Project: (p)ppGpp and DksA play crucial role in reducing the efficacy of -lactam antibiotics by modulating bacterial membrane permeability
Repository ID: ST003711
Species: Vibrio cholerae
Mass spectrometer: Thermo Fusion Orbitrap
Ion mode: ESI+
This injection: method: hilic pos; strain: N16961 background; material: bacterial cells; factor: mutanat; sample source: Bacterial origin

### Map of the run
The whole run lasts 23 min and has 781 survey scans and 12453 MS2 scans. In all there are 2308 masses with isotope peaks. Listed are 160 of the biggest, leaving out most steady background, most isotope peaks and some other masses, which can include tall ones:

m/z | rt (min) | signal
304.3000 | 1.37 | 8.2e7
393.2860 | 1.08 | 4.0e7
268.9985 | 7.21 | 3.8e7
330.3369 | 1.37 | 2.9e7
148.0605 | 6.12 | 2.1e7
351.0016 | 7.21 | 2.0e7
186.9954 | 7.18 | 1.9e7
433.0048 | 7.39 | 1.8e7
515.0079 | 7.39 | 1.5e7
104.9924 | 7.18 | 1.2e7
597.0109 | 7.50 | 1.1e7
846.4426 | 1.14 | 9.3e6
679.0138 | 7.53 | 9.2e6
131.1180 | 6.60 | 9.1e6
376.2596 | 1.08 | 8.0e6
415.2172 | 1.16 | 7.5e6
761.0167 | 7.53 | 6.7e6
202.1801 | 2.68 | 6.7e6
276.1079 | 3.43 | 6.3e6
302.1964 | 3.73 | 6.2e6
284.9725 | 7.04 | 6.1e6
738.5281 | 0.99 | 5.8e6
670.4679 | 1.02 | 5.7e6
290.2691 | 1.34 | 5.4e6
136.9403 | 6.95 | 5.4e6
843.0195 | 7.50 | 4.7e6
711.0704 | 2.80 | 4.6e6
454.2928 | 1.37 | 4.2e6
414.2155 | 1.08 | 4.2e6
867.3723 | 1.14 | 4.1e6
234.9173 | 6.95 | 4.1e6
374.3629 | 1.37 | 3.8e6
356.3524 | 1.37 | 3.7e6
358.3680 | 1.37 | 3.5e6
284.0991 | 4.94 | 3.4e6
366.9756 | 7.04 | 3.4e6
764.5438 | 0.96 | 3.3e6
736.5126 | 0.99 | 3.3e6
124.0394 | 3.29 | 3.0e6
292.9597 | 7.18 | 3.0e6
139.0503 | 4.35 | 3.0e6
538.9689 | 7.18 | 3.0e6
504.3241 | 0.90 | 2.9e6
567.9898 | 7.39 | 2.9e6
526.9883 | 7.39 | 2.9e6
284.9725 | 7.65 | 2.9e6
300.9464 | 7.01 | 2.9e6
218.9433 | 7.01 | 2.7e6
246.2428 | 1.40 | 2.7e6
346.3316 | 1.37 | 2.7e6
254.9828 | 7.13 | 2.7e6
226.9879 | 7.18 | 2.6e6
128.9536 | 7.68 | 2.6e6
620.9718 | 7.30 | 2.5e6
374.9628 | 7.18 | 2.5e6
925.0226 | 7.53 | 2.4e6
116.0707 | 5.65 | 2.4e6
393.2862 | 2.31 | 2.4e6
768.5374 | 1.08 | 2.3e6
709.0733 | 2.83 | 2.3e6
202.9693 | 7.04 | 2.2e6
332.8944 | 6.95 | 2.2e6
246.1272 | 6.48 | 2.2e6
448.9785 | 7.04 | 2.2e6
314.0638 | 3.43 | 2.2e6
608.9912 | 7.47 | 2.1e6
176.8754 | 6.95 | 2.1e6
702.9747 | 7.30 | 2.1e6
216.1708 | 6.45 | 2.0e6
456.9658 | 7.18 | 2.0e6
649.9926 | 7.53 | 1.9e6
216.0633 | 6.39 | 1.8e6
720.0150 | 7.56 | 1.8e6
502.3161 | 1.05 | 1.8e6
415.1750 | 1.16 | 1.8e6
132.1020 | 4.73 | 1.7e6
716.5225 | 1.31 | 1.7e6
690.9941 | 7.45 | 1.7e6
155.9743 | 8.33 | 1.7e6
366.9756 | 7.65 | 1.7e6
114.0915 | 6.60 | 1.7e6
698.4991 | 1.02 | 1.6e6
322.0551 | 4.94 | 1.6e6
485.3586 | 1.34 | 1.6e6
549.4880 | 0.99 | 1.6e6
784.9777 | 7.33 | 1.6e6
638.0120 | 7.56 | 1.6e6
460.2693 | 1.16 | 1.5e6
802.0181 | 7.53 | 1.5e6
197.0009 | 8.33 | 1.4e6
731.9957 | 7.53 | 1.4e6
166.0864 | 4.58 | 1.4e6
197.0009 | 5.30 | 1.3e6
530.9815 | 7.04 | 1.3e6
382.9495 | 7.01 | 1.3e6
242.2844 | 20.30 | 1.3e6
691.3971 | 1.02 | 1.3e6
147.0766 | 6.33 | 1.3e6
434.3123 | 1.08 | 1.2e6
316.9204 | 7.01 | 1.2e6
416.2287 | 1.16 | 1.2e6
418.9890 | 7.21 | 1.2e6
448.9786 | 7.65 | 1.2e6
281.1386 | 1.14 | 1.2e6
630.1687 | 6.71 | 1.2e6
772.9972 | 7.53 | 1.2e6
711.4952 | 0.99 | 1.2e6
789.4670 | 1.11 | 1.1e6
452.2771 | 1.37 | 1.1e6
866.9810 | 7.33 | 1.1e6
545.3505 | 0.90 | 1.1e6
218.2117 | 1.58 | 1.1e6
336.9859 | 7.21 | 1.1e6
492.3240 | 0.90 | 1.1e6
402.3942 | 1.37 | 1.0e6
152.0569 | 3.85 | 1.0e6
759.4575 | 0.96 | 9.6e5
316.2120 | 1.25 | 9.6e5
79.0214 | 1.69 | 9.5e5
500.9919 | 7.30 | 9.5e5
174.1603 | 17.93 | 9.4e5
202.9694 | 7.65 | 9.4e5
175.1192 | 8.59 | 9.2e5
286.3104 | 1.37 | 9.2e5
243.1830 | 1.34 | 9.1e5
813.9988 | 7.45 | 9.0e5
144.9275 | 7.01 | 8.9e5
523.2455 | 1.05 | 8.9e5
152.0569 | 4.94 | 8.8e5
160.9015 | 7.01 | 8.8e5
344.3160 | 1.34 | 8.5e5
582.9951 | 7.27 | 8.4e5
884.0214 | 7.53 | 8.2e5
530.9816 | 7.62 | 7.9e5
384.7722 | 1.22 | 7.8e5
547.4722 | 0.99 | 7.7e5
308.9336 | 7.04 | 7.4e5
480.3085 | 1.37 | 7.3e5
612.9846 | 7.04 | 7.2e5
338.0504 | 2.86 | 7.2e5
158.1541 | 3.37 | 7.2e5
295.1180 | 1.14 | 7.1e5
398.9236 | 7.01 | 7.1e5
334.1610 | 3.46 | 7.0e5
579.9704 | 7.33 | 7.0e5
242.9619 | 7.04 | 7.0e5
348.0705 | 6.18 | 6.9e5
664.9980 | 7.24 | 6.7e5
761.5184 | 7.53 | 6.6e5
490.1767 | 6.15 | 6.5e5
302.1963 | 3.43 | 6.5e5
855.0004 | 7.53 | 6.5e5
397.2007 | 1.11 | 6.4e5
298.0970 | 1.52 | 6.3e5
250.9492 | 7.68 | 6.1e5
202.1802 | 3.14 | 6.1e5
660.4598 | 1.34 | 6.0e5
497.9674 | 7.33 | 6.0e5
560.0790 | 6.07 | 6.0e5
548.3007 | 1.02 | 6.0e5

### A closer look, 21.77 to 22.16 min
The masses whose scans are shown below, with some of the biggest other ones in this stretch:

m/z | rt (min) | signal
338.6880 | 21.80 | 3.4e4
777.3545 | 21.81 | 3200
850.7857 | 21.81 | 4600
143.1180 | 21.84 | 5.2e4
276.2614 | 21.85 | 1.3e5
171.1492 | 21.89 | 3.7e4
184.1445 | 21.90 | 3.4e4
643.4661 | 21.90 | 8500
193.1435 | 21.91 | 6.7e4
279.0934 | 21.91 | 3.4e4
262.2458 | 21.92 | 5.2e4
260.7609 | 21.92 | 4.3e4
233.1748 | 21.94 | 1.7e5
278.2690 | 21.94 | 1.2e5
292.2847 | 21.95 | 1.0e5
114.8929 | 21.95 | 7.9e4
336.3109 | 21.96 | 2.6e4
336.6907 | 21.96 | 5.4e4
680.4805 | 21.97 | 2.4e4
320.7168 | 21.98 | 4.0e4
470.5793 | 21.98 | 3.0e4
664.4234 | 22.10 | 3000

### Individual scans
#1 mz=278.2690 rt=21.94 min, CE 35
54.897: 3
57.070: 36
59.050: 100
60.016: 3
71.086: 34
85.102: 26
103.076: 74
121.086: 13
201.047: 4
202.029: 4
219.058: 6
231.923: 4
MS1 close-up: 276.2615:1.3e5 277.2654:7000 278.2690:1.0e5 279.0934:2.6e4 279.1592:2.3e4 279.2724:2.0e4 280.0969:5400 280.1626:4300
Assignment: Tentatively 1-[2-(2-methoxyethoxy)ethoxy]decane, CCCCCCCCCCOCCOCCOC or a related isomer (C15H32O3, [M+NH4]+). Confidence 0.52. Class: Organooxygen compounds.

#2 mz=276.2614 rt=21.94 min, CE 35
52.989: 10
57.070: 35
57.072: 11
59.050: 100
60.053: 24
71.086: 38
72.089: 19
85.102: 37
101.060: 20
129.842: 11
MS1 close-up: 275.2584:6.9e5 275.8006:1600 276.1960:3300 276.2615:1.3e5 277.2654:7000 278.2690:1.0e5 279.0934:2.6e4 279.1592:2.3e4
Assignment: C16H35O3+; most likely C16H34O3 as [M+H]+. No structure assigned. What was isolated is the M+1 isotope of that ion. Confidence 0.91.

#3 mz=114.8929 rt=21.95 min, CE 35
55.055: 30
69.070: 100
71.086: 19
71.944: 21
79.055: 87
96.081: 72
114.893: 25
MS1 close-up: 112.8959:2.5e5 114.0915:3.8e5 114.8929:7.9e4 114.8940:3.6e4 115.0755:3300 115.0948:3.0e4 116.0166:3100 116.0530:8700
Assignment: No formula scored well. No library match.

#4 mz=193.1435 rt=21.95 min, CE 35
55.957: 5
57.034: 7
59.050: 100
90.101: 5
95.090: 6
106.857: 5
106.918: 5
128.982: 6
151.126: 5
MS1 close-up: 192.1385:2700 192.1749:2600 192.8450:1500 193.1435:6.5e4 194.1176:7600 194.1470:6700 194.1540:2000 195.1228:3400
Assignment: Ion formula probably C9H21O4+. Confidence 0.89.
Possible structures for C9H20O4 [M+H]+ (probability): 2-[2-(2-hydroxypropoxy)propoxy]propan-1-ol, CC(O)COC(C)COC(C)CO 0.20 | CC(CO)OCCCOCCCO (in silico) 0.04 | none of these 0.76

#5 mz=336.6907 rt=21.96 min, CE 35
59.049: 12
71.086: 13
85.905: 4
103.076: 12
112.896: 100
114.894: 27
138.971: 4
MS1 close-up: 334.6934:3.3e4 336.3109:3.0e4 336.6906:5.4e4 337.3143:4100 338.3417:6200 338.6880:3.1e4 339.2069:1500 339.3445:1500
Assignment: Reads as inorganic or metal-containing ion. Confidence 0.80.

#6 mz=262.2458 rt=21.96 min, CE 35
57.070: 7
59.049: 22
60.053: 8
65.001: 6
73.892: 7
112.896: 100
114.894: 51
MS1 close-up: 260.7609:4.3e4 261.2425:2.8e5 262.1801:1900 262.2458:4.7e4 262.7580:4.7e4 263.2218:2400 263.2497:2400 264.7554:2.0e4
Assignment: Composition C15H33O3+; not identified further. What was isolated is the M+1 isotope of that ion. The spectrum may be mixed.

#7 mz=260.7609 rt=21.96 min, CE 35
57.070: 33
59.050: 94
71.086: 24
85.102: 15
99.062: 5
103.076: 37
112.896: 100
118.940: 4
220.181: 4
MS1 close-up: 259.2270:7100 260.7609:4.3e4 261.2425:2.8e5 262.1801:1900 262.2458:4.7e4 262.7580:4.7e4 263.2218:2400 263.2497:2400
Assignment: No formula scored well. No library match. The spectrum may be mixed.

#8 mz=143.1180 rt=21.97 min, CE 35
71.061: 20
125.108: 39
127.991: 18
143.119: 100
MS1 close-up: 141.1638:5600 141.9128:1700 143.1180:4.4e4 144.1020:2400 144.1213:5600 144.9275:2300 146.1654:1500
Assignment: Precursor loses H2O to 125.108. C7H15N2O+; most likely C7H14N2O as [M+H]+. No structure assigned. Confidence 0.77.
Possible structures for C7H14N2O [M+H]+ (probability): CCC(O)CN(C#N)CC (in silico) 0.07 | OC12CNCC(CNC1)C2 (in silico) 0.03 | 2-(4,5-dihydro-1H-imidazol-2-yl)butan-2-ol, CCC(C)(O)C1=NCCN1 0.03 | none of these 0.87

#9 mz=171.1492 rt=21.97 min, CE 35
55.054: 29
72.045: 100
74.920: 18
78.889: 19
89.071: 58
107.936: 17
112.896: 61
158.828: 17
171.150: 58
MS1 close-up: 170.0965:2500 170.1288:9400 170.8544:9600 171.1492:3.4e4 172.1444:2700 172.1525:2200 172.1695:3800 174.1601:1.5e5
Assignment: [M+H]+ of C9H18N2O; best candidate, uncertain: 3-Cyclohexyl-1,1-dimethylurea, CN(C)C(=O)NC1CCCCC1. A better scan would help confirm this. Confidence 0.51.
Possible structures for C9H18N2O [M+H]+ (probability): 3-Cyclohexyl-1,1-dimethylurea, CN(C)C(=O)NC1CCCCC1 0.51 | none of these 0.49

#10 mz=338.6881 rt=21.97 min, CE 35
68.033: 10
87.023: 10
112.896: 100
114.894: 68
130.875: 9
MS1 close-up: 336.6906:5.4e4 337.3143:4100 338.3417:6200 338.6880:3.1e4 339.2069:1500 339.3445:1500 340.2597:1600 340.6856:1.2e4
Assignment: Reads as inorganic or metal-containing ion. Confidence 0.65.

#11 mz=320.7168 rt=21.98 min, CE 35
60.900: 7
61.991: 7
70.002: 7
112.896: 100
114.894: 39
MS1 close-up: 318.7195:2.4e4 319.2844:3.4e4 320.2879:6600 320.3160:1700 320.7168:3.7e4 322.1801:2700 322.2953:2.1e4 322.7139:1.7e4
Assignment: Reads as inorganic or metal-containing ion. Confidence 0.65.

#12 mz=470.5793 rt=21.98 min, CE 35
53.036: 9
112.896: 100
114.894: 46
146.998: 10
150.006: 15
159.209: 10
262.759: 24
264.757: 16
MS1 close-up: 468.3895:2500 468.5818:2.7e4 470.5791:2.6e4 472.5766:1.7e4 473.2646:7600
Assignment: Reads as inorganic or metal-containing ion. Confidence 0.80.

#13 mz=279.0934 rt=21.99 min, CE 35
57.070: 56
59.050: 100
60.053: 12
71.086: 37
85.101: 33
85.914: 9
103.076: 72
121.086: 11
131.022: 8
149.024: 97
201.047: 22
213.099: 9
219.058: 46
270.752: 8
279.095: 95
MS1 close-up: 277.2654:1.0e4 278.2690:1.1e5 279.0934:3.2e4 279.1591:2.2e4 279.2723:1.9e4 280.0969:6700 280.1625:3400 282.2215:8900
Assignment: Ion formula probably C18H16OP+. The spectrum may be mixed.

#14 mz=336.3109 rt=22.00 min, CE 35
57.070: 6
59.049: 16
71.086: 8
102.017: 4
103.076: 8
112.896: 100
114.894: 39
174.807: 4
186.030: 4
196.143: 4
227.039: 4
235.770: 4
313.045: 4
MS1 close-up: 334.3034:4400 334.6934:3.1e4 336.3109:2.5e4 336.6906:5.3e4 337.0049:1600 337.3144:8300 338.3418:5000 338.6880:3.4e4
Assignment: No formula scored well. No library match. The spectrum may be mixed.

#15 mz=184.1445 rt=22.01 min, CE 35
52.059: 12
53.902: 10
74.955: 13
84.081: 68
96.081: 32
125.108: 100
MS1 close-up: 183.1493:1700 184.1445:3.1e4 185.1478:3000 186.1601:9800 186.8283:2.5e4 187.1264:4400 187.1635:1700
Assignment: Ion formula probably C9H18N3O+. Confidence 0.82.

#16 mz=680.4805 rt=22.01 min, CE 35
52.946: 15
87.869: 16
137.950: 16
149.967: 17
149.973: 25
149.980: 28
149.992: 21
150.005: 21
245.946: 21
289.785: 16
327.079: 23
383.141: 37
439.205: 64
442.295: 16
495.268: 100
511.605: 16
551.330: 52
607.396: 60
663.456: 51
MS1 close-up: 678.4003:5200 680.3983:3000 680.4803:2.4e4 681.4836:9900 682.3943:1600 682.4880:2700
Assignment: Precursor loses NH3 to 663.456. [M+NH4]+ of C42H63O4P; best candidate, uncertain: Tris(2,4-di-tert-butylphenyl)phosphate, CC(C)(C)c1ccc(OP(=O)(Oc2ccc(C(C)(C)C)cc2C(C)(C)C)Oc2ccc(C(C)(C)C)cc2C(C)(C)C)c(C(C)(C)C)c1. Confidence 0.56.
Possible structures for C42H63O4P [M+NH4]+ (probability): Tris(2,4-di-tert-butylphenyl)phosphate, CC(C)(C)c1ccc(OP(=O)(Oc2ccc(C(C)(C)C)cc2C(C)(C)C)Oc2ccc(C(C)(C)C)cc2C(C)(C)C)c(C(C)(C)C)c1 0.56 | none of these 0.44

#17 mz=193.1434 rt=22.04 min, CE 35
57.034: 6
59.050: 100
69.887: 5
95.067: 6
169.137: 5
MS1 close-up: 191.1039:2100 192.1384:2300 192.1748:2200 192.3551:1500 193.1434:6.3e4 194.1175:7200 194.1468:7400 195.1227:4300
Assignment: Composition C9H21O4+; not identified further. Confidence 0.98.

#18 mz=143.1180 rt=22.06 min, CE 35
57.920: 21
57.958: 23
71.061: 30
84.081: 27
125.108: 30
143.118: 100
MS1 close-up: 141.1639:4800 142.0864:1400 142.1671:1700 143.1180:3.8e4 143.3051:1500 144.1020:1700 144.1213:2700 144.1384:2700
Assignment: C7H15N2O+; most likely C7H14N2O as [M+H]+. No structure assigned. Confidence 0.79.
Possible structures for C7H14N2O [M+H]+ (probability): CCC(O)CN(C#N)CC (in silico) 0.10 | 3-(3-hydroxybutan-2-ylamino)propanenitrile, CC(O)C(C)NCCC#N 0.06 | 3-imidazolidin-4-ylbutan-2-one, CC(=O)C(C)C1CNCN1 0.05 | none of these 0.79

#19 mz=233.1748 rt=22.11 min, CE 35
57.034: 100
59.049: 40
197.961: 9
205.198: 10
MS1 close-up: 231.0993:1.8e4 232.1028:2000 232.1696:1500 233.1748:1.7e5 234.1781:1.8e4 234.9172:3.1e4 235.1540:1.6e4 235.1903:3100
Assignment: Composition C12H25O4+; not identified further. Confidence 0.95.
Possible structures (probability): 3-[3-(3-prop-2-enoxypropoxy)propoxy]propan-1-ol, C=CCOCCCOCCCOCCCO as [M+H]+ 0.06 | Tetrapropylene glycol, CC(O)COC(C)COC(C)COC(C)CO as [M+H-H2O]+ 0.06 | CC=COC(C)COCC(C)OCC(C)O as [M+H]+ (in silico) 0.03 | none of these 0.85

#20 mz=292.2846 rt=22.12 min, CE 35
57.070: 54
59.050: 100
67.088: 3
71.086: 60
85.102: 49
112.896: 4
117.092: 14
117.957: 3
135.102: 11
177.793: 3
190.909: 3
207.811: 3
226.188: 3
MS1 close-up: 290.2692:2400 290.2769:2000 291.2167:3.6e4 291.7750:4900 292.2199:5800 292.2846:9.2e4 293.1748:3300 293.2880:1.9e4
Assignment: C16H38NO3+; most likely C16H34O3 as [M+NH4]+. No structure assigned. Confidence 0.95.

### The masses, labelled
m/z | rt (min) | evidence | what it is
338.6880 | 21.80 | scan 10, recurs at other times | probably an inorganic or metal-containing ion (perhaps background, or a peak's tail)
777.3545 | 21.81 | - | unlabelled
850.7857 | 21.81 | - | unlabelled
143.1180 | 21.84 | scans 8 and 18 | probably C7H14N2O [M+H]+
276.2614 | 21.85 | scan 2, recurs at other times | perhaps an isotope peak of C16H35O3+ (perhaps background, or a peak's tail)
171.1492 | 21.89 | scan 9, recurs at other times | tentatively 3-Cyclohexyl-1,1-dimethylurea, C9H18N2O [M+H]+ (perhaps background, or a peak's tail)
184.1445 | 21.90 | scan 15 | tentatively C9H18N3O+
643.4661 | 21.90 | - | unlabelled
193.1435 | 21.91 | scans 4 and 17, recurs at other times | tentatively C9H21O4+ (perhaps background, or a peak's tail)
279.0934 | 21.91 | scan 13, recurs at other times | tentatively C18H16OP+ (the spectrum may be mixed) (perhaps background, or a peak's tail)
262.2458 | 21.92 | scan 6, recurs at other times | perhaps an isotope peak of C15H33O3+ (perhaps background, or a peak's tail)
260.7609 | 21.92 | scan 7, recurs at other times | unlabelled (perhaps background, or a peak's tail)
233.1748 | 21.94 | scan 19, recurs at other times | C12H25O4+ (perhaps background, or a peak's tail)
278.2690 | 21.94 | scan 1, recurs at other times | tentatively 1-[2-(2-methoxyethoxy)ethoxy]decane or an isomer, C15H32O3 [M+NH4]+, usually a lab contaminant (perhaps background, or a peak's tail)
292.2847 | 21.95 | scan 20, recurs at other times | probably C16H34O3 [M+NH4]+ (perhaps background, or a peak's tail)
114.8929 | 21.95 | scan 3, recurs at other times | unlabelled (perhaps background, or a peak's tail)
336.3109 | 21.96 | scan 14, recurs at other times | unlabelled (perhaps background, or a peak's tail)
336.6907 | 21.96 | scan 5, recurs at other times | probably an inorganic or metal-containing ion (perhaps background, or a peak's tail)
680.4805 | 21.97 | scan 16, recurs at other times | tentatively Tris(2,4-di-tert-butylphenyl)phosphate, C42H63O4P [M+NH4]+, usually a lab contaminant (perhaps background, or a peak's tail)
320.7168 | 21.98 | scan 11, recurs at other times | probably an inorganic or metal-containing ion (perhaps background, or a peak's tail)
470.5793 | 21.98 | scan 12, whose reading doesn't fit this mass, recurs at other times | unlabelled (perhaps background, or a peak's tail)
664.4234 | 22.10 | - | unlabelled